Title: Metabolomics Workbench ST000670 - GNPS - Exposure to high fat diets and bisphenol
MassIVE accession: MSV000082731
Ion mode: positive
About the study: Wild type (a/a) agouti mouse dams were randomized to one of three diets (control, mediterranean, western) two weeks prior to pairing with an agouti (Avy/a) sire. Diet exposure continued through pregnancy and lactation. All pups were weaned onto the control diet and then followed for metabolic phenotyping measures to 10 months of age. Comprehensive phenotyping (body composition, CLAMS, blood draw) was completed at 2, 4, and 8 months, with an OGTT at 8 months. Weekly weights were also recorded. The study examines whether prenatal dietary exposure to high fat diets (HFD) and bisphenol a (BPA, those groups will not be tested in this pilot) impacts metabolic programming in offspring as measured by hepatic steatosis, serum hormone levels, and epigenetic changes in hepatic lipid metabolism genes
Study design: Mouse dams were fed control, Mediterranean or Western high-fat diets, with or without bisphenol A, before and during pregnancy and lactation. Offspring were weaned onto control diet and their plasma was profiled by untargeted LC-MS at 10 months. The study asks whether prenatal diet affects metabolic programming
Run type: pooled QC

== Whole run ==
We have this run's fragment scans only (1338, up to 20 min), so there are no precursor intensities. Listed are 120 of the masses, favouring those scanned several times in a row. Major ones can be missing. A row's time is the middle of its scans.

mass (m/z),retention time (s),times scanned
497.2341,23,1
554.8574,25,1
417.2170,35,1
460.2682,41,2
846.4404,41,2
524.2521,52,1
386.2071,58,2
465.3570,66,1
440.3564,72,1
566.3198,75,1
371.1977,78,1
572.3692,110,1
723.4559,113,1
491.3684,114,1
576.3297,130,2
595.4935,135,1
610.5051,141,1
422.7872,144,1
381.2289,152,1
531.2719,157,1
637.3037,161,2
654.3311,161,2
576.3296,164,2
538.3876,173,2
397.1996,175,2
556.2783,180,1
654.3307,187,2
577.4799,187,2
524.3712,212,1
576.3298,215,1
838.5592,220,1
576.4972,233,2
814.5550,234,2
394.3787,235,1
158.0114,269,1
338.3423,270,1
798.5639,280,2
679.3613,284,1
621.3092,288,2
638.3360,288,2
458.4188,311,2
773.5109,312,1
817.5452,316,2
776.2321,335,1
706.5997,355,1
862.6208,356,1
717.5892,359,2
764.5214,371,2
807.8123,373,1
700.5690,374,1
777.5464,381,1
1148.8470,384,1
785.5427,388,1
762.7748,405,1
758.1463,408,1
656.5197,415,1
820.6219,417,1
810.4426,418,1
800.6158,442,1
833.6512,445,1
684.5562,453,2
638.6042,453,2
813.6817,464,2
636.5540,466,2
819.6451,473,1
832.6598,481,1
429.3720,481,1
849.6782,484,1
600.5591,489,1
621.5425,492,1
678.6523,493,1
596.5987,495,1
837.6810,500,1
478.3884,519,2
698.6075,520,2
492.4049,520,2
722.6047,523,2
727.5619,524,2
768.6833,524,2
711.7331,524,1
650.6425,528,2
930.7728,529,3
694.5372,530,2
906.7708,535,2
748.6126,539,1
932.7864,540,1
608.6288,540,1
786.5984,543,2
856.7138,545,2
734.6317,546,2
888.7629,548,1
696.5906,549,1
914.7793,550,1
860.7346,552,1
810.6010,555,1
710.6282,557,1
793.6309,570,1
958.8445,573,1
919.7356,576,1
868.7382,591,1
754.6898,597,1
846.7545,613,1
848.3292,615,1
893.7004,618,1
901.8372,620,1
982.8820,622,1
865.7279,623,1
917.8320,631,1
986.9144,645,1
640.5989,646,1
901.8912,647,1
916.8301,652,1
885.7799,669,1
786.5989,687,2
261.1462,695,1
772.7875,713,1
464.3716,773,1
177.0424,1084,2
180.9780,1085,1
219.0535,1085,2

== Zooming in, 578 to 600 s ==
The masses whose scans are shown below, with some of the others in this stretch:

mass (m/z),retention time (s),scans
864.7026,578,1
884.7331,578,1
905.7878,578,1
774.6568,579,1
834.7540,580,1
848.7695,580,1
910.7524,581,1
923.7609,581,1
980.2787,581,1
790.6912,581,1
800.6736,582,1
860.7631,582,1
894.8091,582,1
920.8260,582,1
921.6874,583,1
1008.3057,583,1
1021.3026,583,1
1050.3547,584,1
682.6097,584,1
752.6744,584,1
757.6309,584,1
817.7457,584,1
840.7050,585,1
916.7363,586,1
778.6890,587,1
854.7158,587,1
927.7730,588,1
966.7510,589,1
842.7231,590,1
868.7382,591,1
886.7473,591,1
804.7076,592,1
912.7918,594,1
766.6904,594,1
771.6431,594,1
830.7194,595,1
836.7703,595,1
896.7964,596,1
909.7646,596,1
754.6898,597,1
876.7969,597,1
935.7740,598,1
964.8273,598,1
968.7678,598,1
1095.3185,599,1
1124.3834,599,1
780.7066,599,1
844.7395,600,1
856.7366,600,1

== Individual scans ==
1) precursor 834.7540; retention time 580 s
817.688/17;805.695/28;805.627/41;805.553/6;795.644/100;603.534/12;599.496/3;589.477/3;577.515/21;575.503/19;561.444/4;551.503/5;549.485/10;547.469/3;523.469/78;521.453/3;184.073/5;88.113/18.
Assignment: Best ion formula, uncertain: C52H100NO6+.

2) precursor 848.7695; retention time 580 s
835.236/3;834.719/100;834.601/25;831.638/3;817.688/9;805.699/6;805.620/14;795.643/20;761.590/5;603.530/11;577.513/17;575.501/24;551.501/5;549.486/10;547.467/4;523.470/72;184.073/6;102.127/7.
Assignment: Level 3: TG 50:2 | C53H98O6 | [M+NH4]+.
Assigned peaks:
m/z 102.127 C6H16N+
m/z 523.470 C33H63O4+
m/z 549.486 C35H65O4+
m/z 551.501 C35H67O4+
m/z 575.501 C37H67O4+

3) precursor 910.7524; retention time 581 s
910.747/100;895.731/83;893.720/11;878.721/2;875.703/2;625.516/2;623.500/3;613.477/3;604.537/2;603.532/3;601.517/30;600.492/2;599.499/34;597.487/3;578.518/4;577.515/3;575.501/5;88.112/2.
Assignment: Composition C57H100NO7+; not identified further. Likely class: Glycerolipids.
Assigned peaks:
m/z 575.501 C37H67O4+
m/z 601.517 C39H69O4+
m/z 893.720 C57H97O7+ (NH3 lost)
m/z 895.731 C56H97NO7+•
m/z 910.747 C57H100NO7+ (precursor)

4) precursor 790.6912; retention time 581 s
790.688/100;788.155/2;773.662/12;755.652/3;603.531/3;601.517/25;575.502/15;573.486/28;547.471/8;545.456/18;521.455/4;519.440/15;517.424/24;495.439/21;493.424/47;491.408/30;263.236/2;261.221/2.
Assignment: [M+NH4]+ of TG 46:3, C49H88O6 (rule-based lipid annotation). Only the total of carbons and double bonds is known.
Assigned peaks:
m/z 261.221 C18H29O+
m/z 491.408 C31H55O4+
m/z 493.424 C31H57O4+
m/z 495.439 C31H59O4+
m/z 517.424 C33H57O4+
m/z 519.440 C33H59O4+
m/z 521.455 C33H61O4+
m/z 545.456 C35H61O4+
m/z 547.471 C35H63O4+
m/z 573.486 C37H65O4+
m/z 575.502 C37H67O4+
m/z 601.517 C39H69O4+
m/z 603.531 C39H71O4+
m/z 755.652 C49H87O5+ (H2O + NH3 lost)
m/z 773.662 C49H89O6+ (NH3 lost)
m/z 790.688 C49H92NO6+ (precursor)

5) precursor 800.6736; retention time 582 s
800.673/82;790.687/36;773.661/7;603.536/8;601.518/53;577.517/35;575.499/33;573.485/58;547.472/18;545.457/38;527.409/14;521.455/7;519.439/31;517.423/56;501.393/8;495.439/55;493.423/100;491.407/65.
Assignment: Best ion formula, uncertain: C50H90NO6+.
Assigned peaks:
m/z 491.407 C31H55O4+
m/z 493.423 C31H57O4+
m/z 495.439 C31H59O4+
m/z 501.393 C32H53O4+
m/z 517.423 C33H57O4+
m/z 519.439 C33H59O4+
m/z 521.455 C33H61O4+
m/z 527.409 C34H55O4+
m/z 545.457 C35H61O4+
m/z 547.472 C35H63O4+
m/z 573.485 C37H65O4+
m/z 577.517 C37H69O4+
m/z 601.518 C39H69O4+
m/z 603.536 C39H71O4+
m/z 800.673 C50H90NO6+ (precursor)

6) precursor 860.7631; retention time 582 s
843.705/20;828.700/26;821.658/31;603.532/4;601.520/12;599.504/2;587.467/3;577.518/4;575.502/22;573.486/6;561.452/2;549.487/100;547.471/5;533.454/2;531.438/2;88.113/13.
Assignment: C54H102NO6+; most likely C54H98O6 as [M+NH4]+. No structure assigned. Likely class: Glycerolipids.
Assigned peaks:
m/z 547.471 C35H63O4+
m/z 549.487 C35H65O4+
m/z 573.486 C37H65O4+
m/z 575.502 C37H67O4+
m/z 577.518 C37H69O4+
m/z 601.520 C39H69O4+
m/z 603.532 C39H71O4+

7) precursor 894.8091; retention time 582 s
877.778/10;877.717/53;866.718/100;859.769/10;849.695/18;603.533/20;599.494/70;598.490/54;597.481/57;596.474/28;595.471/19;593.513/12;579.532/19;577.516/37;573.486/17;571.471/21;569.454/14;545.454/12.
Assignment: Composition C55H108NO7+; not identified further. A better scan would help confirm this.

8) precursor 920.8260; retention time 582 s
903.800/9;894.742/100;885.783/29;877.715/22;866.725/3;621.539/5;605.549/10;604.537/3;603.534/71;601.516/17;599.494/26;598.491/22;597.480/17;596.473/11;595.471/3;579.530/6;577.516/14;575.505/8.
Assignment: Composition C57H110NO7+; not identified further. A better scan would help confirm this.

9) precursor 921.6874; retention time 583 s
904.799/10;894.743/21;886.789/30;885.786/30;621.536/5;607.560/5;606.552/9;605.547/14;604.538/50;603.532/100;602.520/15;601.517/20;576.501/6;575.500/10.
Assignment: Best ion formula, uncertain: C59H94NaO6+.
Assigned peaks:
m/z 605.547 C37H74NaO4+

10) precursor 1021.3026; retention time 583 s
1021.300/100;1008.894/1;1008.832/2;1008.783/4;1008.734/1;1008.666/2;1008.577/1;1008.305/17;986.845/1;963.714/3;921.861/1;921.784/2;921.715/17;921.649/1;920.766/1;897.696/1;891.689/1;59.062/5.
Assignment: Reads as siloxane background ion. A better scan would help confirm this.

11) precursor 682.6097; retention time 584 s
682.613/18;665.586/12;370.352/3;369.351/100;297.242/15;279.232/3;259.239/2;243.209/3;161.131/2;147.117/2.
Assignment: [M+NH4]+ of CE 18:2;O, C45H76O3.
Assigned peaks:
m/z 297.242 C18H33O3+
m/z 369.351 C27H45+
m/z 665.586 C45H77O3+ (NH3 lost)
m/z 682.613 C45H80NO3+ (precursor)

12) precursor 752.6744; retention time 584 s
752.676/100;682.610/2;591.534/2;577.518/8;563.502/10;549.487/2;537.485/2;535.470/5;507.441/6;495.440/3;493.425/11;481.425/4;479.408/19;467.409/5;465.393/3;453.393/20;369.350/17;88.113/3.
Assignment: Composition C46H90NO6+; not identified further. Likely class: Glycerolipids.
Assigned peaks:
m/z 369.350 C27H45+
m/z 453.393 C28H53O4+
m/z 465.393 C29H53O4+
m/z 467.409 C29H55O4+
m/z 479.408 C30H55O4+
m/z 481.425 C30H57O4+
m/z 493.425 C31H57O4+
m/z 495.440 C31H59O4+
m/z 507.441 C32H59O4+
m/z 535.470 C34H63O4+
m/z 537.485 C34H65O4+
m/z 549.487 C35H65O4+
m/z 563.502 C36H67O4+
m/z 577.518 C37H69O4+
m/z 591.534 C38H71O4+
m/z 752.676 C46H90NO6+ (precursor)

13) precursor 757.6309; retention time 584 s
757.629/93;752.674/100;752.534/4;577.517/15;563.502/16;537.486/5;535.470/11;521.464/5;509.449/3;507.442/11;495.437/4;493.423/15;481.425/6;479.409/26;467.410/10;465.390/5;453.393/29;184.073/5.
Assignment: Best ion formula, uncertain: C46H86NaO6+.
Assigned peaks:
m/z 465.390 C27H54NaO4+
m/z 495.437 C29H60NaO4+
m/z 507.442 C32H59O4+
m/z 757.629 C46H86NaO6+ (precursor)

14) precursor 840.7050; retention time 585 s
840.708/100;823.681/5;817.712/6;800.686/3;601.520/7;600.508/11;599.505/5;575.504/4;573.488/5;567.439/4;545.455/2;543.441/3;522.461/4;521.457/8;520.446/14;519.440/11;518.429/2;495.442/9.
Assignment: [M+NH4]+ of TG 50:6, C53H90O6 (rule-based lipid annotation).
Assigned peaks:
m/z 495.442 C31H59O4+
m/z 519.440 C33H59O4+
m/z 520.446 C33H60O4+•
m/z 521.457 C33H61O4+
m/z 543.441 C35H59O4+
m/z 545.455 C35H61O4+
m/z 567.439 C37H59O4+
m/z 573.488 C37H65O4+
m/z 575.504 C37H67O4+
m/z 599.505 C39H67O4+
m/z 601.520 C39H69O4+
m/z 800.686 C51H92O6+•
m/z 823.681 C53H91O6+ (NH3 lost)
m/z 840.708 C53H94NO6+ (precursor)

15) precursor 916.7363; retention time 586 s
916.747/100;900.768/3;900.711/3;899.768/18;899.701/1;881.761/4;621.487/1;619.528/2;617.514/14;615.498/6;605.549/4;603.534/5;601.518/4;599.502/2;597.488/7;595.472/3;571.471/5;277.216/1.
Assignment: Composition C59H98NO6+; not identified further. Likely class: Glycerolipids.
Assigned peaks:
m/z 277.216 C18H29O2+
m/z 571.471 C37H63O4+
m/z 595.472 C39H63O4+
m/z 597.488 C39H65O4+
m/z 599.502 C39H67O4+
m/z 601.518 C39H69O4+
m/z 603.534 C39H71O4+
m/z 605.549 C39H73O4+
m/z 615.498 C39H67O5+
m/z 617.514 C39H69O5+
m/z 619.528 C39H71O5+
m/z 621.487 C41H65O4+
m/z 900.711 C58H94NO6+ (CH4 lost)
m/z 916.747 C59H98NO6+ (precursor)

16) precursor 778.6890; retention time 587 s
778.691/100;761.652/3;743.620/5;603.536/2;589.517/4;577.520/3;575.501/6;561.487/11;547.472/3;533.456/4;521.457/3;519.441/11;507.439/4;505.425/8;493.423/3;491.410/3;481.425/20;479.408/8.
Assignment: triacylglycerol; TG 45:2; C48H88O6; [M+NH4]+.
Assigned peaks:
m/z 479.408 C30H55O4+
m/z 481.425 C30H57O4+
m/z 491.410 C31H55O4+
m/z 493.423 C31H57O4+
m/z 505.425 C32H57O4+
m/z 507.439 C32H59O4+
m/z 519.441 C33H59O4+
m/z 521.457 C33H61O4+
m/z 533.456 C34H61O4+
m/z 547.472 C35H63O4+
m/z 561.487 C36H65O4+
m/z 575.501 C37H67O4+
m/z 577.520 C37H69O4+
m/z 589.517 C38H69O4+
m/z 603.536 C39H71O4+
m/z 778.691 C48H92NO6+ (precursor)

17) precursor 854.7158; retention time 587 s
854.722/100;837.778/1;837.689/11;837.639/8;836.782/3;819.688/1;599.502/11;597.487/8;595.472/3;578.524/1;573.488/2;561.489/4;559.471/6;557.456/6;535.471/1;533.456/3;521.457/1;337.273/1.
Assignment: Composition C54H96NO6+; not identified further. Likely class: Glycerolipids.
Assigned peaks:
m/z 337.273 C21H37O3+
m/z 521.457 C33H61O4+
m/z 533.456 C34H61O4+
m/z 535.471 C34H63O4+
m/z 557.456 C36H61O4+
m/z 559.471 C36H63O4+
m/z 561.489 C36H65O4+
m/z 573.488 C37H65O4+
m/z 595.472 C39H63O4+
m/z 597.487 C39H65O4+
m/z 599.502 C39H67O4+
m/z 819.688 C54H91O5+ (H2O + NH3 lost)
m/z 854.722 C54H96NO6+ (precursor)

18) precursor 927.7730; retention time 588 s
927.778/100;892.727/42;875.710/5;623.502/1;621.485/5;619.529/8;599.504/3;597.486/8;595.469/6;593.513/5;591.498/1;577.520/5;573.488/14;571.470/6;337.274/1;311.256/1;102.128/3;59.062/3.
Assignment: Best ion formula, uncertain: C57H103N2O7+. Another ion of the same compound would help confirm this.
Assigned peaks:
m/z 102.128 C6H16N+
m/z 577.520 C37H69O4+
m/z 599.504 C39H67O4+
m/z 621.485 C36H65N2O6+
m/z 927.778 C57H103N2O7+ (precursor)

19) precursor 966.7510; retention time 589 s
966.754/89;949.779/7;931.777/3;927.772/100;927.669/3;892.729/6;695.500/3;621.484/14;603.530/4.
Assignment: Best ion formula, uncertain: C63H100NO6+.

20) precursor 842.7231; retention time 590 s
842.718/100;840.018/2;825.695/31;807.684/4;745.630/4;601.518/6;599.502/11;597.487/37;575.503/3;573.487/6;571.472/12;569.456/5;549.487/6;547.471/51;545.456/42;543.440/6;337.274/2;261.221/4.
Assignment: Lipid: TG 50:5 (C53H92O6, [M+NH4]+). Sum composition; the individual chains are not resolved.
Assigned peaks:
m/z 261.221 C18H29O+
m/z 337.274 C21H37O3+
m/z 543.440 C35H59O4+
m/z 545.456 C35H61O4+
m/z 547.471 C35H63O4+
m/z 549.487 C35H65O4+
m/z 569.456 C37H61O4+
m/z 571.472 C37H63O4+
m/z 573.487 C37H65O4+
m/z 575.503 C37H67O4+
m/z 597.487 C39H65O4+
m/z 599.502 C39H67O4+
m/z 601.518 C39H69O4+
m/z 745.630 C47H85O6+ (C6H11N lost)
m/z 807.684 C53H91O5+ (H2O + NH3 lost)
m/z 825.695 C53H93O6+ (NH3 lost)
m/z 842.718 C53H96NO6+ (precursor)

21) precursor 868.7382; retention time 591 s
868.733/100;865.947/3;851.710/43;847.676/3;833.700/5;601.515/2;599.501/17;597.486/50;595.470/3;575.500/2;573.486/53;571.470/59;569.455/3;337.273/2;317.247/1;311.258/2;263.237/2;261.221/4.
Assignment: triacylglycerol; TG 52:6; C55H94O6; [M+NH4]+.
Assigned peaks:
m/z 261.221 C18H29O+
m/z 337.273 C21H37O3+
m/z 569.455 C37H61O4+
m/z 571.470 C37H63O4+
m/z 573.486 C37H65O4+
m/z 595.470 C39H63O4+
m/z 597.486 C39H65O4+
m/z 599.501 C39H67O4+
m/z 833.700 C55H93O5+ (H2O + NH3 lost)
m/z 851.710 C55H95O6+ (NH3 lost)
m/z 868.733 C55H98NO6+ (precursor)

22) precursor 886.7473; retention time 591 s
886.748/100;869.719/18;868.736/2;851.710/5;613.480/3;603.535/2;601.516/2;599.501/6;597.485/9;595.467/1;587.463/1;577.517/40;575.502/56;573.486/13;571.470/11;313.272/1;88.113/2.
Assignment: Best ion formula, uncertain: C55H100NO7+.
Assigned peaks:
m/z 571.470 C37H63O4+
m/z 573.486 C37H65O4+
m/z 575.502 C37H67O4+
m/z 577.517 C37H69O4+
m/z 597.485 C39H65O4+
m/z 599.501 C39H67O4+
m/z 613.480 C39H65O5+
m/z 851.710 C55H95O6+ (H2O + NH3 lost)
m/z 868.736 C55H98NO6+ (H2O lost)
m/z 869.719 C55H97O7+ (NH3 lost)
m/z 886.748 C55H100NO7+ (precursor)

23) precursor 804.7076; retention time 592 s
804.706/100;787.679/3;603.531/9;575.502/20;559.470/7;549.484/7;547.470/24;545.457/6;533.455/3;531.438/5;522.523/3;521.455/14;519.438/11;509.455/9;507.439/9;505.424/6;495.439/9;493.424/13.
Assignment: [M+NH4]+ of TG 47:3, C50H90O6 (rule-based lipid annotation).
Assigned peaks:
m/z 493.424 C31H57O4+
m/z 495.439 C31H59O4+
m/z 505.424 C32H57O4+
m/z 507.439 C32H59O4+
m/z 509.455 C32H61O4+
m/z 521.455 C33H61O4+
m/z 522.523 C34H68NO2+
m/z 531.438 C34H59O4+
m/z 533.455 C34H61O4+
m/z 545.457 C35H61O4+
m/z 547.470 C35H63O4+
m/z 559.470 C36H63O4+
m/z 575.502 C37H67O4+
m/z 603.531 C39H71O4+
m/z 787.679 C50H91O6+ (NH3 lost)
m/z 804.706 C50H94NO6+ (precursor)

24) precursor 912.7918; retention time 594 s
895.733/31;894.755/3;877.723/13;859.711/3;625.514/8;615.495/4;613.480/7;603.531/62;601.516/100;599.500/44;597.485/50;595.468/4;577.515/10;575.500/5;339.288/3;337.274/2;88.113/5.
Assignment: C58H106NO6+; most likely C58H102O6 as [M+NH4]+. No structure assigned. Likely class: Glycerolipids.
Assigned peaks:
m/z 597.485 C39H65O4+
m/z 599.500 C39H67O4+
m/z 601.516 C39H69O4+
m/z 613.480 C39H65O5+

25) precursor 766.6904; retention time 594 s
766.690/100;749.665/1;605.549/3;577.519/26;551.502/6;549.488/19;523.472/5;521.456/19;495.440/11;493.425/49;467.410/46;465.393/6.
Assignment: Level 3: TG 44:1 | C47H88O6 | [M+NH4]+.
Assigned peaks:
m/z 465.393 C29H53O4+
m/z 467.410 C29H55O4+
m/z 493.425 C31H57O4+
m/z 495.440 C31H59O4+
m/z 521.456 C33H61O4+
m/z 523.472 C33H63O4+
m/z 549.488 C35H65O4+
m/z 551.502 C35H67O4+
m/z 577.519 C37H69O4+
m/z 605.549 C39H73O4+
m/z 766.690 C47H92NO6+ (precursor)

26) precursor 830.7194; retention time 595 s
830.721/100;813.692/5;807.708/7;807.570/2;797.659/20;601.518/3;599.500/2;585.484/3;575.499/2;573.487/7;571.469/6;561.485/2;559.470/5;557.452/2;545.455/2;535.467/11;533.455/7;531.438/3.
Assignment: triacylglycerol; TG 49:4; C52H92O6; [M+NH4]+.
Assigned peaks:
m/z 531.438 C34H59O4+
m/z 533.455 C34H61O4+
m/z 545.455 C35H61O4+
m/z 559.470 C36H63O4+
m/z 561.485 C36H65O4+
m/z 573.487 C37H65O4+
m/z 585.484 C38H65O4+
m/z 599.500 C39H67O4+
m/z 601.518 C39H69O4+
m/z 830.721 C52H96NO6+ (precursor)

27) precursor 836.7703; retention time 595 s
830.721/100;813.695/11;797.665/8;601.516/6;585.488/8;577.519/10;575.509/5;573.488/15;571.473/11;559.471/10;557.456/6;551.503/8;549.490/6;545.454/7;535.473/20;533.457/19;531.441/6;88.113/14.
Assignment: Best ion formula, uncertain: C52H102NO6+.

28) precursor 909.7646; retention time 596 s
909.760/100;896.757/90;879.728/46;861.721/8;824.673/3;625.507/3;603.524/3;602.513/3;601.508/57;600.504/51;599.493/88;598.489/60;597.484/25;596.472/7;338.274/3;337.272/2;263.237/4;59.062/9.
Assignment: Composition C57H101N2O6+; not identified further. Another ion of the same compound would help confirm this.
Assigned peaks:
m/z 263.237 C18H31O+
m/z 597.484 C34H65N2O6+
m/z 599.493 C38H65NO4+•
m/z 601.508 C38H67NO4+•
m/z 879.728 C56H97NO6+•
m/z 896.757 C56H100N2O6+•
m/z 909.760 C57H101N2O6+ (precursor)

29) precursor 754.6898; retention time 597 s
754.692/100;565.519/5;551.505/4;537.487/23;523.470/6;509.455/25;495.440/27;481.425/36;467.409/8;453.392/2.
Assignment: [M+NH4]+ of TG 43:0, C46H88O6 (rule-based lipid annotation).
Assigned peaks:
m/z 453.392 C28H53O4+
m/z 467.409 C29H55O4+
m/z 481.425 C30H57O4+
m/z 495.440 C31H59O4+
m/z 509.455 C32H61O4+
m/z 523.470 C33H63O4+
m/z 537.487 C34H65O4+
m/z 551.505 C35H67O4+
m/z 565.519 C36H69O4+
m/z 754.692 C46H92NO6+ (precursor)

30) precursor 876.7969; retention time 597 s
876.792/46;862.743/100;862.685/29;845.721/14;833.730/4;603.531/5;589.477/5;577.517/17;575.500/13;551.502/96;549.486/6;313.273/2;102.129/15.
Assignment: Best ion formula, uncertain: C55H106NO6+.

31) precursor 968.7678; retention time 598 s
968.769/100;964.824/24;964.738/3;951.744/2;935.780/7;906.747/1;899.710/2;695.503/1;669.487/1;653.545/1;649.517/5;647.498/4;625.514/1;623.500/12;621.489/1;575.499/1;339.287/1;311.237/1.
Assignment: Best ion formula, uncertain: C63H102NO6+.

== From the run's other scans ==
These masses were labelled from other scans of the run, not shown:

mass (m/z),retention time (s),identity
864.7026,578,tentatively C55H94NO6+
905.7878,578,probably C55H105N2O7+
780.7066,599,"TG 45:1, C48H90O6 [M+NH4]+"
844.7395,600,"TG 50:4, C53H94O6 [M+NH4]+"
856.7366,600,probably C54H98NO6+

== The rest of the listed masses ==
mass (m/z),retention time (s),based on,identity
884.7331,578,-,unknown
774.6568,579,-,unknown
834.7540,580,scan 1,tentatively C52H100NO6+
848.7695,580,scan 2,"TG 50:2, C53H98O6 [M+NH4]+"
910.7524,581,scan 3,C57H100NO7+
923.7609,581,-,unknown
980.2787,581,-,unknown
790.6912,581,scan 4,"TG 46:3, C49H88O6 [M+NH4]+"
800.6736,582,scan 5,tentatively C50H90NO6+
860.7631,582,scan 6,probably C54H98O6 [M+NH4]+
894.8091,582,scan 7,probably C55H108NO7+
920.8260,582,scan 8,probably C57H110NO7+
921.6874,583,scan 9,tentatively C59H94NaO6+
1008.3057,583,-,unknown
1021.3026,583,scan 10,probably a siloxane background ion
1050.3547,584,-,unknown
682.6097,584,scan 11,"CE 18:2;O, C45H76O3 [M+NH4]+"
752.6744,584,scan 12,C46H90NO6+
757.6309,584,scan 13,tentatively C46H86NaO6+
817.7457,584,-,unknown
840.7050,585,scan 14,"TG 50:6, C53H90O6 [M+NH4]+"
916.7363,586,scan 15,C59H98NO6+
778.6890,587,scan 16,"TG 45:2, C48H88O6 [M+NH4]+"
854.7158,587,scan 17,C54H96NO6+
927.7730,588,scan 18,tentatively C57H103N2O7+
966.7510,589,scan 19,tentatively C63H100NO6+
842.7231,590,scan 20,"TG 50:5, C53H92O6 [M+NH4]+"
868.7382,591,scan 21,"TG 52:6, C55H94O6 [M+NH4]+"
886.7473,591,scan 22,tentatively C55H100NO7+
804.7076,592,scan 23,"TG 47:3, C50H90O6 [M+NH4]+"
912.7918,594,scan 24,probably C58H102O6 [M+NH4]+
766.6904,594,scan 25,"TG 44:1, C47H88O6 [M+NH4]+"
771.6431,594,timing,probably [M+Na]+ of the molecule that gives 766.6904 (TG 44:1)
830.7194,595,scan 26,"TG 49:4, C52H92O6 [M+NH4]+"
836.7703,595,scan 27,tentatively C52H102NO6+
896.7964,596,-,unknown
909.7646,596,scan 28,probably C57H101N2O6+
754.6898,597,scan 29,"TG 43:0, C46H88O6 [M+NH4]+"
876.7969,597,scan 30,tentatively C55H106NO6+
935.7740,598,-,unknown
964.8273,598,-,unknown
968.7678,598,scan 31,tentatively C63H102NO6+
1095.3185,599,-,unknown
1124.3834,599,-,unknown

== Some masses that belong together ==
- At 594 s, 2 masses probably come from one molecule, TG 44:1 (C47H88O6): 766.6904 [M+NH4]+ and 771.6431 [M+Na]+.